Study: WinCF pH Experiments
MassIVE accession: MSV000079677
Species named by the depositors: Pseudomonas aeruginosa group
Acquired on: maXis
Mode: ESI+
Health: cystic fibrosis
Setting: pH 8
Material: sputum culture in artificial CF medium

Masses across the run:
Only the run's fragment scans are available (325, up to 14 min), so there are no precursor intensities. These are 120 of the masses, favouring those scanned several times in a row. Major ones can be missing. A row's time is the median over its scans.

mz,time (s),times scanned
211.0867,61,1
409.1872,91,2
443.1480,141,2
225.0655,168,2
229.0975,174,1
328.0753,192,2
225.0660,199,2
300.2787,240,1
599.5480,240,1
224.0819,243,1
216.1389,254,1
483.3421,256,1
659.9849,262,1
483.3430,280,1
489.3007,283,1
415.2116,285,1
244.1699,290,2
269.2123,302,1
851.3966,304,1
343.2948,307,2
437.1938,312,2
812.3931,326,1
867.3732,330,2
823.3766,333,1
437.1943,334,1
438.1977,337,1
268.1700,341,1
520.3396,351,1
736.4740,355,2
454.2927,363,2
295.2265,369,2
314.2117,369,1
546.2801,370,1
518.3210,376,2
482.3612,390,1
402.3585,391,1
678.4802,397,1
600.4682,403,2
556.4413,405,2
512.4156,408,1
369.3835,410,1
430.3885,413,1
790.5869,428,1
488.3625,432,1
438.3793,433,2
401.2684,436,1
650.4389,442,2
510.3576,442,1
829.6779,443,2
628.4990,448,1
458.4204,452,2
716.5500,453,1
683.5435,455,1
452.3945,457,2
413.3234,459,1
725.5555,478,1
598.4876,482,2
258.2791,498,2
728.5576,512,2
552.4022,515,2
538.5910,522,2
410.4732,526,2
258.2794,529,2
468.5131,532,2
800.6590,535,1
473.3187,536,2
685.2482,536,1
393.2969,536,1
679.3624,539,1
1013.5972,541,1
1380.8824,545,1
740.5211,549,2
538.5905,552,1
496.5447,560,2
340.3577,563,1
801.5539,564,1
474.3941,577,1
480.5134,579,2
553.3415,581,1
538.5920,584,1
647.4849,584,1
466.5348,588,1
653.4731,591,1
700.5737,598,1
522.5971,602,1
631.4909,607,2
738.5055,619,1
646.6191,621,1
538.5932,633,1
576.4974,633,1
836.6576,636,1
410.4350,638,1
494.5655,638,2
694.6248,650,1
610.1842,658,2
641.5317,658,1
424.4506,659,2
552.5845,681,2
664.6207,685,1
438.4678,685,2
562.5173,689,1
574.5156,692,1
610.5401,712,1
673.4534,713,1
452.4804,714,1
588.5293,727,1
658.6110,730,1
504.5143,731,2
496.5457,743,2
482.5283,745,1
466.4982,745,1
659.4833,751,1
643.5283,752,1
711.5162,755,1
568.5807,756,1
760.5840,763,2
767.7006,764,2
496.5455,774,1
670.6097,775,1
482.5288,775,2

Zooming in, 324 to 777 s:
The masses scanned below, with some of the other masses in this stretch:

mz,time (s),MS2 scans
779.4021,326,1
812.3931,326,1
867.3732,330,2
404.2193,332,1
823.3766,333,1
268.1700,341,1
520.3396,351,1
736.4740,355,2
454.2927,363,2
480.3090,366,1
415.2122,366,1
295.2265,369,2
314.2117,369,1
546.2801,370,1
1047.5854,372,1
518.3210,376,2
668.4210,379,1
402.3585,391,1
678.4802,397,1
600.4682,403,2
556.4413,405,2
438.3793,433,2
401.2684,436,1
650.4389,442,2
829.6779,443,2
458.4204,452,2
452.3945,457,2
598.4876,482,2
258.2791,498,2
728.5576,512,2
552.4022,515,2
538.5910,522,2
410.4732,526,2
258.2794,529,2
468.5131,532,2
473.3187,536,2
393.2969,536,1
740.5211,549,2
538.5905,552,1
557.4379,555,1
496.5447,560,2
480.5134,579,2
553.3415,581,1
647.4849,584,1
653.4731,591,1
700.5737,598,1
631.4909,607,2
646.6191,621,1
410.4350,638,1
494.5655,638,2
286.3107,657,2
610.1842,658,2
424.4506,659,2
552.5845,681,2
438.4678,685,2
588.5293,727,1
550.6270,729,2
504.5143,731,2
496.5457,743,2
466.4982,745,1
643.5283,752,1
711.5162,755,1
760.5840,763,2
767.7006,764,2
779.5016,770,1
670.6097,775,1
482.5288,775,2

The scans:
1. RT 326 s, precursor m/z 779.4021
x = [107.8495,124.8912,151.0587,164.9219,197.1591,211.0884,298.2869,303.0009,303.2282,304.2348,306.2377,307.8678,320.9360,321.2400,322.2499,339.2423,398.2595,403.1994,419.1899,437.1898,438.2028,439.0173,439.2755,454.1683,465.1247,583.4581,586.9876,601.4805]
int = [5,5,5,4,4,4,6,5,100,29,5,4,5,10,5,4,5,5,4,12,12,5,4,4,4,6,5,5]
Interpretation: Tentative composition C45H55N4O8+. This ion alone may not settle the call.
Assigned peaks: 303.2282 C15H31N2O4+; 339.2423 C22H31N2O+; 398.2595 C27H32N3+; 419.1899 C20H27N4O6+; 438.2028 C24H28N3O5+

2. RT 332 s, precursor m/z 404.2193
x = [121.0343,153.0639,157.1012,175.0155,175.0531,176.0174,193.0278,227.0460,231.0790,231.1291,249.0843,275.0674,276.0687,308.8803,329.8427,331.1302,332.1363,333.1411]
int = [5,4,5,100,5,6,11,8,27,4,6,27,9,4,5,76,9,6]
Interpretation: Tentative composition C19H35NO6P+.
Candidates for C19H31O6P [M+NH4]+, with the chance of each: 0.16 CC(C)(C)c1ccc(OP2(=O)OCC(CO)(CO)CO2)c(C(C)(C)C)c1 (in silico); 0.84 something else
Assigned peaks: 157.1012 C12H13+; 175.0155 C6H8O4P+; 231.0790 C10H16O4P+; 275.0674 C11H16O6P+; 331.1302 C15H24O6P+ (loss of C4H11N)

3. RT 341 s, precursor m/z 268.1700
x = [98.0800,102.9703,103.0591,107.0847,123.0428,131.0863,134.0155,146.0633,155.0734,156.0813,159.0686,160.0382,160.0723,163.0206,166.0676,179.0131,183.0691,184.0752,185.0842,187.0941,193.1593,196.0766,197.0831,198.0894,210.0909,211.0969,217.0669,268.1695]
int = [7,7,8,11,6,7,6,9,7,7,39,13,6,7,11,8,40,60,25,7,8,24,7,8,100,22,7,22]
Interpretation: Low-mass fragments fit 156.0813 C11H10N+, 131.0863 C10H11+, 107.0847 C8H11+. No confident formula. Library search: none.

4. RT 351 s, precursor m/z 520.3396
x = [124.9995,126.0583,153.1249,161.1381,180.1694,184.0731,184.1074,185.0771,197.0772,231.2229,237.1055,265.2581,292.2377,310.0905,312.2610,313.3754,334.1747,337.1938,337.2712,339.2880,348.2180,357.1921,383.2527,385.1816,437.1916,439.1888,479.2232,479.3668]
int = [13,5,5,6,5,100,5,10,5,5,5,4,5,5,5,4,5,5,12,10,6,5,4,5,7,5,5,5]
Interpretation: Tentatively the lipid LPC 18:2 (C26H50NO7P, [M+H]+).
Assigned peaks: 124.9995 C2H6O4P+; 184.0731 C5H15NO4P+; 337.2712 C21H37O3+; 339.2880 C21H39O3+; 383.2527 C18H40O6P+

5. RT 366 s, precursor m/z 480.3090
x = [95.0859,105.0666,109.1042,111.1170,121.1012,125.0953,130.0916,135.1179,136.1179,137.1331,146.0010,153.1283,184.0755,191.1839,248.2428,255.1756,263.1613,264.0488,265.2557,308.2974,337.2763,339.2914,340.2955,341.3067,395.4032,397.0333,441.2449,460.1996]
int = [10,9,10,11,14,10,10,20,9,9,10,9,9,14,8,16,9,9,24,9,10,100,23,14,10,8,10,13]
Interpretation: Composition C23H47NO7P+; not identified further. A better scan would help confirm this.

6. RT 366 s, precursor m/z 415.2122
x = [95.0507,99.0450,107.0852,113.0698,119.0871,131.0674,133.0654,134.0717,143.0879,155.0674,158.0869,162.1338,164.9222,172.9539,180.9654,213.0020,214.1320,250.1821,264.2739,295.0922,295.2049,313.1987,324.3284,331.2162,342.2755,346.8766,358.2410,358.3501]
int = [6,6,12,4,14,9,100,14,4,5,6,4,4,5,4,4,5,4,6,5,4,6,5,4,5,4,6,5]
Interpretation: Tentative composition C24H31O6+.
Assigned peaks: 99.0450 C5H7O2+; 107.0852 C8H11+; 133.0654 C9H9O+; 295.2049 C21H27O+

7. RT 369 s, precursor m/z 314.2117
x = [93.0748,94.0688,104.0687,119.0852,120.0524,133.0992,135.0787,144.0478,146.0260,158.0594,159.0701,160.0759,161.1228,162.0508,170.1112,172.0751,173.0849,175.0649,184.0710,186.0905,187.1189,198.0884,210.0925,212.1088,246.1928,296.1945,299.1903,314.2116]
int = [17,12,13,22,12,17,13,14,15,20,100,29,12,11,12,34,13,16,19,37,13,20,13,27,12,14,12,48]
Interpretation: C20H28NO2+; most likely C20H27NO2 as [M+H]+. No structure assigned. Much of the strong signal is not assigned to this ion.

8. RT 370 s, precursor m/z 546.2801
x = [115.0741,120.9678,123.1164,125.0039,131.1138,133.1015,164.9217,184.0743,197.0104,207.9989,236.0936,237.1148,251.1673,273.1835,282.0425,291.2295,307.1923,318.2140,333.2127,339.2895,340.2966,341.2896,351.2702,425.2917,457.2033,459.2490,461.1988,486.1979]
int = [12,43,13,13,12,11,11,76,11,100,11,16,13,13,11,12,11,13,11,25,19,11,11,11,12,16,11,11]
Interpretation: Probably LPS 18:1, C24H46NO9P, as [M+Na]+. A better scan would help confirm this.
Assigned peaks: 120.9678 C2H2O4P+; 123.1164 C9H15+; 133.1015 C10H13+; 237.1148 C16H15NO+•; 251.1673 C18H21N+•; 291.2295 C17H32NaO2+; 339.2895 C21H39O3+; 340.2966 C22H39NNa+

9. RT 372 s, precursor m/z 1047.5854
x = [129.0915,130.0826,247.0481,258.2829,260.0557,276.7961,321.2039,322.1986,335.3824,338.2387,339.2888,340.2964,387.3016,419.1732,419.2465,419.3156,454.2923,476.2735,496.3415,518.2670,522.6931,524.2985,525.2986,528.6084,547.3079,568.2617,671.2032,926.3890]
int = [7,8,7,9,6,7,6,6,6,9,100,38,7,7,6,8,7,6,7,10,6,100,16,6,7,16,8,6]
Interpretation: Comes out with scan 8, and the two masses fit one molecule, C24H46NO9P, as [M+Na]+ there and [2M+H]+ here. That would make the ion C48H93N2O18P2+.
Assigned peaks: 129.0915 C7H13O2+; 260.0557 C13H10NO5+; 321.2039 C19H29O4+; 339.2888 C21H39O3+; 671.2032 C23H45O18P2+

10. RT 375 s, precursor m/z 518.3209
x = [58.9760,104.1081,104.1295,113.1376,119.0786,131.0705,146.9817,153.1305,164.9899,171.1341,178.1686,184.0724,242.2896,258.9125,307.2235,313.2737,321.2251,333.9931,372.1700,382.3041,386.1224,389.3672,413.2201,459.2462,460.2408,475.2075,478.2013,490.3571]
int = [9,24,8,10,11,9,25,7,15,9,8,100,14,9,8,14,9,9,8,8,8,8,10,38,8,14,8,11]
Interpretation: Tentative composition C24H50NNaO7P+. Likely class: Glycerophospholipids.
Assigned peaks: 131.0705 C6H11O3+; 146.9817 C2H5NaO4P+; 307.2235 C17H32NaO3+; 313.2737 C19H37O3+; 459.2462 C21H41NaO7P+ (loss of C3H9N); 460.2408 C20H40NNaO7P+ (loss of C4H10)

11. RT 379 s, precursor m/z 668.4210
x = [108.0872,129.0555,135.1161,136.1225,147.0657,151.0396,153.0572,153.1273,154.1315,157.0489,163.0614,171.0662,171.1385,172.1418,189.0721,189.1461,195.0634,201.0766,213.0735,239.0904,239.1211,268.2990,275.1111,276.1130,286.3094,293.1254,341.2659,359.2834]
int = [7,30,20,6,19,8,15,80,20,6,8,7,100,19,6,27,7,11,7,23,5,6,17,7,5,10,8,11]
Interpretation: [M+NH4]+ of C32H58O13; a weak lead is Rha-Rha-C10-C10, CCCCCCCC(CC(=O)O)OC(=O)CC(CCCCCCC)OC1OC(C)C(O)C(O)C1OC1OC(C)C(O)C(O)C1O or something close to it.
Candidates for C32H58O13 [M+NH4]+, with the chance of each: 0.35 Rha-Rha-C10-C10, CCCCCCCC(CC(=O)O)OC(=O)CC(CCCCCCC)OC1OC(C)C(O)C(O)C1OC1OC(C)C(O)C(O)C1O; 0.09 CCCCCCCC(CC(=O)O)OC(=O)CC(CCCCCCC)OC1OC(C)C(O)C(OC2OC(C)C(O)C(O)C2O)C1O; 0.56 something else
Assigned peaks: 129.0555 C6H9O3+; 135.1161 C10H15+; 147.0657 C6H11O4+; 151.0396 C8H7O3+; 153.0572 C11H7N+•; 153.1273 C10H17O+; 157.0489 C7H9O4+; 171.1385 C10H19O2+; 201.0766 C9H13O5+; 239.0904 C12H15O5+; 268.2990 C18H38N+; 275.1111 C12H19O7+; 286.3094 C18H40NO+; 341.2659 C20H37O4+; 359.2834 C23H37NO2+•

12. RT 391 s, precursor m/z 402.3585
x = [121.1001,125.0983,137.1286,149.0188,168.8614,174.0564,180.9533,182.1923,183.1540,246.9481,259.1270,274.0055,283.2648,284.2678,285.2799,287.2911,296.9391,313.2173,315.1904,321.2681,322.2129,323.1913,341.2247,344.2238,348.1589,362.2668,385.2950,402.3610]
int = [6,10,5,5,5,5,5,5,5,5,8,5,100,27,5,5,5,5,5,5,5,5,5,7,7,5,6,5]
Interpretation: Tentative composition C23H48NO4+. A better scan would help confirm this.

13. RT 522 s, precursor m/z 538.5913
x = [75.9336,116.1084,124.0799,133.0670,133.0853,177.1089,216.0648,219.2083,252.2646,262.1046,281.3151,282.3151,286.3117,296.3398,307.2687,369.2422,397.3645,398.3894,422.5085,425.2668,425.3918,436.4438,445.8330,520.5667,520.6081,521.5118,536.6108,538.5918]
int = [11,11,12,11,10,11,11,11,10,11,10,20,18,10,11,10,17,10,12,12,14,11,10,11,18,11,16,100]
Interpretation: Tentative composition C36H76NO+. Much of the strong signal is not assigned to this ion.

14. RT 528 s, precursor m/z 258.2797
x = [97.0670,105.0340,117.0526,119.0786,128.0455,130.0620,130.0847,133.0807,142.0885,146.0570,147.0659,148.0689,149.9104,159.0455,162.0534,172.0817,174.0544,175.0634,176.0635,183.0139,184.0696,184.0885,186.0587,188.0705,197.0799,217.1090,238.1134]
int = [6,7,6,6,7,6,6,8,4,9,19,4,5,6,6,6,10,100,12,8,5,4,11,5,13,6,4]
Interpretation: Tentative composition C16H36NO+. Much of the strong signal is not assigned to this ion.

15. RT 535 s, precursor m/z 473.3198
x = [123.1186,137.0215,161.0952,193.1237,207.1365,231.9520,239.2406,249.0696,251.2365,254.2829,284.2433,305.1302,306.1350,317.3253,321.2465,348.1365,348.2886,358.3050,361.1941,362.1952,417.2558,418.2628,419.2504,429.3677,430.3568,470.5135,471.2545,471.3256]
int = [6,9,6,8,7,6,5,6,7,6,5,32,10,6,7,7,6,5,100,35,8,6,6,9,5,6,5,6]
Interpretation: Tentative composition C29H46O3P+. A better scan would help confirm this.
Candidates for C29H45O3P [M+H]+, with the chance of each: 0.16 CC(C)(C)c1ccc(OP(C)(=O)Oc2ccc(C(C)(C)C)cc2C(C)(C)C)c(C(C)(C)C)c1; 0.09 bis(2,4-ditert-butylphenyl) methyl phosphite, COP(Oc1ccc(C(C)(C)C)cc1C(C)(C)C)Oc1ccc(C(C)(C)C)cc1C(C)(C)C; 0.07 Cc1cc(C(C)(C)C)c(OP(O)Oc2ccc(C(C)(C)C)cc2C(C)(C)C)c(C(C)(C)C)c1; 0.68 something else
Assigned peaks: 305.1302 C17H22O3P+; 361.1941 C21H30O3P+; 417.2558 C25H38O3P+ (loss of C4H8)

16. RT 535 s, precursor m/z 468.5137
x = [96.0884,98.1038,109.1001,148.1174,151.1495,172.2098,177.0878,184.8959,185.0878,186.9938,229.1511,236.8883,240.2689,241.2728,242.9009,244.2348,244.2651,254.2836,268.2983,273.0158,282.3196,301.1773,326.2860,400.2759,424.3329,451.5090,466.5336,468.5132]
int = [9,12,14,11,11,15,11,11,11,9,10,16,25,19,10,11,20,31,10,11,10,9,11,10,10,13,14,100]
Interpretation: Tentative composition C31H66NO+.

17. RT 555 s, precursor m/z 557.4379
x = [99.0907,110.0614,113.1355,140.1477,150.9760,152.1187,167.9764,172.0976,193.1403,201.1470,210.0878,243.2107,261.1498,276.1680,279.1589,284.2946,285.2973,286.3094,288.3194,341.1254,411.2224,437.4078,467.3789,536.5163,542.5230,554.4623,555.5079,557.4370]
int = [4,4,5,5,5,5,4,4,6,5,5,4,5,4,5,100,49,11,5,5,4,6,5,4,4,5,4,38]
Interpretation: Tentative composition C30H62NaO7+. This ion alone may not settle the call. Much of the strong signal is not assigned to this ion.

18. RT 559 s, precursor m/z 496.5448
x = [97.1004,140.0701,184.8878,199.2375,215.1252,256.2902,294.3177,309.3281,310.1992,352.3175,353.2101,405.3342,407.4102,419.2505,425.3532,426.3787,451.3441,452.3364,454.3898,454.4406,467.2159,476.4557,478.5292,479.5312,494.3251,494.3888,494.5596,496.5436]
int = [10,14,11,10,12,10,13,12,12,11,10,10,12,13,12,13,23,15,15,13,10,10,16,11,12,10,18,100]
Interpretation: Tentative composition C33H70NO+. A better scan would help confirm this. Much of the strong signal is not assigned to this ion.

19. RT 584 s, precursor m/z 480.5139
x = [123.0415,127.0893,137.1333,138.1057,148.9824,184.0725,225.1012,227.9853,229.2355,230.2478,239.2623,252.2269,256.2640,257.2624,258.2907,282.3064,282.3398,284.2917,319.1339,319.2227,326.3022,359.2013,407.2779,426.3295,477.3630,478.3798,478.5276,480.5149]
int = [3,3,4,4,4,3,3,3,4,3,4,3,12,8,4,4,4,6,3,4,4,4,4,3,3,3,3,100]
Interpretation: Tentative composition C32H66NO+.

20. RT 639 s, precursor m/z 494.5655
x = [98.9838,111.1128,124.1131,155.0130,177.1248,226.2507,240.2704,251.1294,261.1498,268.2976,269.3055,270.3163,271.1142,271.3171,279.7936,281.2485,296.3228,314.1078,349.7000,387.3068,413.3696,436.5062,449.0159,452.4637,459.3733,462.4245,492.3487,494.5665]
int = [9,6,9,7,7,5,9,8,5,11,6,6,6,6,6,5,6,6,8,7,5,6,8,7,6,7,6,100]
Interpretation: Tentative composition C34H72N+.

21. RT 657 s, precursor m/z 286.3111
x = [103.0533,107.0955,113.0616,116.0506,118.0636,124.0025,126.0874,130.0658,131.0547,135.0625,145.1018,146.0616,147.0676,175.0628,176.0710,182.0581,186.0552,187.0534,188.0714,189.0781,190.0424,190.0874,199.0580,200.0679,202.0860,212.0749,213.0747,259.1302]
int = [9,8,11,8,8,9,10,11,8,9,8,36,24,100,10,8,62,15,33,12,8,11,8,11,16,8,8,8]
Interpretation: Tentative composition C18H40NO+. A better scan would help confirm this. Much of the strong signal is not assigned to this ion.

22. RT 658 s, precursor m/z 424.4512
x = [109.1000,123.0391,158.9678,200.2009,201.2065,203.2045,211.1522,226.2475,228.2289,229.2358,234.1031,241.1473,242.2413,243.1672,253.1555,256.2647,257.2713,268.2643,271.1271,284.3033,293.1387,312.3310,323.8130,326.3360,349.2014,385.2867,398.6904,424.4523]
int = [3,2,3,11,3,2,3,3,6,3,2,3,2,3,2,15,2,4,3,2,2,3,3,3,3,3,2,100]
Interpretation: Tentative composition C28H58NO+.

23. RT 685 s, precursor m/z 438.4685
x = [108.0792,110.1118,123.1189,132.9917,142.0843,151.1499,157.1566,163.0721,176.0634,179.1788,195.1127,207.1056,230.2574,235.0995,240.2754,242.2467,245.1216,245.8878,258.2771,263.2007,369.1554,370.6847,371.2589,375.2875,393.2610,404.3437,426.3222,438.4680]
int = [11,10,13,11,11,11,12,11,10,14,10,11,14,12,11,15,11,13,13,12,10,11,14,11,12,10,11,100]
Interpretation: Tentative composition C29H60NO+. A better scan would help confirm this. Much of the strong signal is not assigned to this ion.

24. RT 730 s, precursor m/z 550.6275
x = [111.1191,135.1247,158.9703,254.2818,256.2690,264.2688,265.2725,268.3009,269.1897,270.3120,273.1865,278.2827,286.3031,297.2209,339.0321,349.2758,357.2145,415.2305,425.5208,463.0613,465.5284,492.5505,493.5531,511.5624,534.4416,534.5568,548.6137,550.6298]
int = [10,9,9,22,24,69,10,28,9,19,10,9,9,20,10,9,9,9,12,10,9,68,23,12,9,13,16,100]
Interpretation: Tentative composition C38H80N+.

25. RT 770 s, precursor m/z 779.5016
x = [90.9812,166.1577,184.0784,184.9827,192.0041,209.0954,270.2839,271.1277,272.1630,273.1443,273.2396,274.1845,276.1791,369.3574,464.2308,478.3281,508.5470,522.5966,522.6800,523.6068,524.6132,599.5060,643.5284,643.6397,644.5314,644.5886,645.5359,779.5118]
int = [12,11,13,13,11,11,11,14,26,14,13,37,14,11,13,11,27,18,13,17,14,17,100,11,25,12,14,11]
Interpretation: Tentative composition C42H77KO8P+. This ion alone may not settle the call.
Assigned peaks: 209.0954 C15H13O+; 643.5284 C41H71O5+; 645.5359 C41H74O3P+

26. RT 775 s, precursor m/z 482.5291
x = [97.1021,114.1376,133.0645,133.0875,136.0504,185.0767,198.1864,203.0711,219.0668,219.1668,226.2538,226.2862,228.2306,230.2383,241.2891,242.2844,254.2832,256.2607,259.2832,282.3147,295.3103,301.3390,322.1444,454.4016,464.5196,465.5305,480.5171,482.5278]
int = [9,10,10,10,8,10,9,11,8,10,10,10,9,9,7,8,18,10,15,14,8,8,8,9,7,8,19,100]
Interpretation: Composition C32H68NO+; not identified further. A better scan would help confirm this.

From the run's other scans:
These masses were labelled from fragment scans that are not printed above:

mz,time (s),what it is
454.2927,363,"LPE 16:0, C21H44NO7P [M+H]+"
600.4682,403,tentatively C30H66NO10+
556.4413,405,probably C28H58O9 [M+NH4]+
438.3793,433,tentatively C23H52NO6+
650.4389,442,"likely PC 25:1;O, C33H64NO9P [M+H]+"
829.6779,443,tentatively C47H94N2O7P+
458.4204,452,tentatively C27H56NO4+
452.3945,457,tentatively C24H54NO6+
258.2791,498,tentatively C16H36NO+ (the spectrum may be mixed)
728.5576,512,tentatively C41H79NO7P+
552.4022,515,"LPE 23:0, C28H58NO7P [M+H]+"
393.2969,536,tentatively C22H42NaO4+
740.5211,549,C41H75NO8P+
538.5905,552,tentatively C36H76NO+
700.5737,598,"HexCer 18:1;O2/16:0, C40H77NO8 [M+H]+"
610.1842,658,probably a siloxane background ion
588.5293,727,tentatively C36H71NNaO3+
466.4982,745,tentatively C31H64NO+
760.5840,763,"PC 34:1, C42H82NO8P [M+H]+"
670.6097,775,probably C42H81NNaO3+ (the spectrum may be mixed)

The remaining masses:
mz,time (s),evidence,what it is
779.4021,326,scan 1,tentatively C45H55N4O8+
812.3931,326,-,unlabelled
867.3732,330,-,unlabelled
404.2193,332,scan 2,tentatively C19H35NO6P+
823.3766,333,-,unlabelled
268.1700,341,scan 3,unlabelled
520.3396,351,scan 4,"tentatively LPC 18:2, C26H50NO7P [M+H]+"
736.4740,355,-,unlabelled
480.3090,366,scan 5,probably C23H47NO7P+
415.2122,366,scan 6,tentatively C24H31O6+
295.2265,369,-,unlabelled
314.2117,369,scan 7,probably C20H27NO2 [M+H]+ (the spectrum may be mixed)
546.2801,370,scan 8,"likely LPS 18:1, C24H46NO9P [M+Na]+"
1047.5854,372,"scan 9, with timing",probably [2M+H]+ of the molecule that gives 546.2801 (likely LPS 18:1)
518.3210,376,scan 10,tentatively C24H50NNaO7P+
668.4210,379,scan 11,"tentatively Rha-Rha-C10-C10 or an isomer, C32H58O13 [M+NH4]+"
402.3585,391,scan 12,tentatively C23H48NO4+
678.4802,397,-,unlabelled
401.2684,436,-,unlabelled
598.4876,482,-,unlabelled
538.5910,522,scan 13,tentatively C36H76NO+ (the spectrum may be mixed)
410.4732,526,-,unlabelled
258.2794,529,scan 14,tentatively C16H36NO+ (the spectrum may be mixed)
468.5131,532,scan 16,tentatively C31H66NO+
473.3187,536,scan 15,tentatively C29H46O3P+
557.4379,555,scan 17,tentatively C30H62NaO7+ (the spectrum may be mixed)
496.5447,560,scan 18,tentatively C33H70NO+ (the spectrum may be mixed)
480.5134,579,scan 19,tentatively C32H66NO+
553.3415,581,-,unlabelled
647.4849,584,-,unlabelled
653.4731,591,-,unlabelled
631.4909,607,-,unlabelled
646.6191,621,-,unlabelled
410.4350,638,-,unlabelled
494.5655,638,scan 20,tentatively C34H72N+
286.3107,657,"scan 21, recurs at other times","tentatively C18H40NO+ (the spectrum may be mixed) (perhaps background, or a peak's tail)"
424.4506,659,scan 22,tentatively C28H58NO+
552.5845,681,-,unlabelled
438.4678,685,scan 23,tentatively C29H60NO+ (the spectrum may be mixed)
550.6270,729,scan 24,tentatively C38H80N+
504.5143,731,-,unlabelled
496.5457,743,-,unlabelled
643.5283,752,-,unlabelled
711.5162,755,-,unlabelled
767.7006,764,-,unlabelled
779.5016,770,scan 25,tentatively C42H77KO8P+
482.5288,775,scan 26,probably C32H68NO+

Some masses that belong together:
- At 370 s, 2 masses probably come from one molecule, likely LPS 18:1 (C24H46NO9P): 546.2801 [M+Na]+ and 1047.5854 [2M+H]+.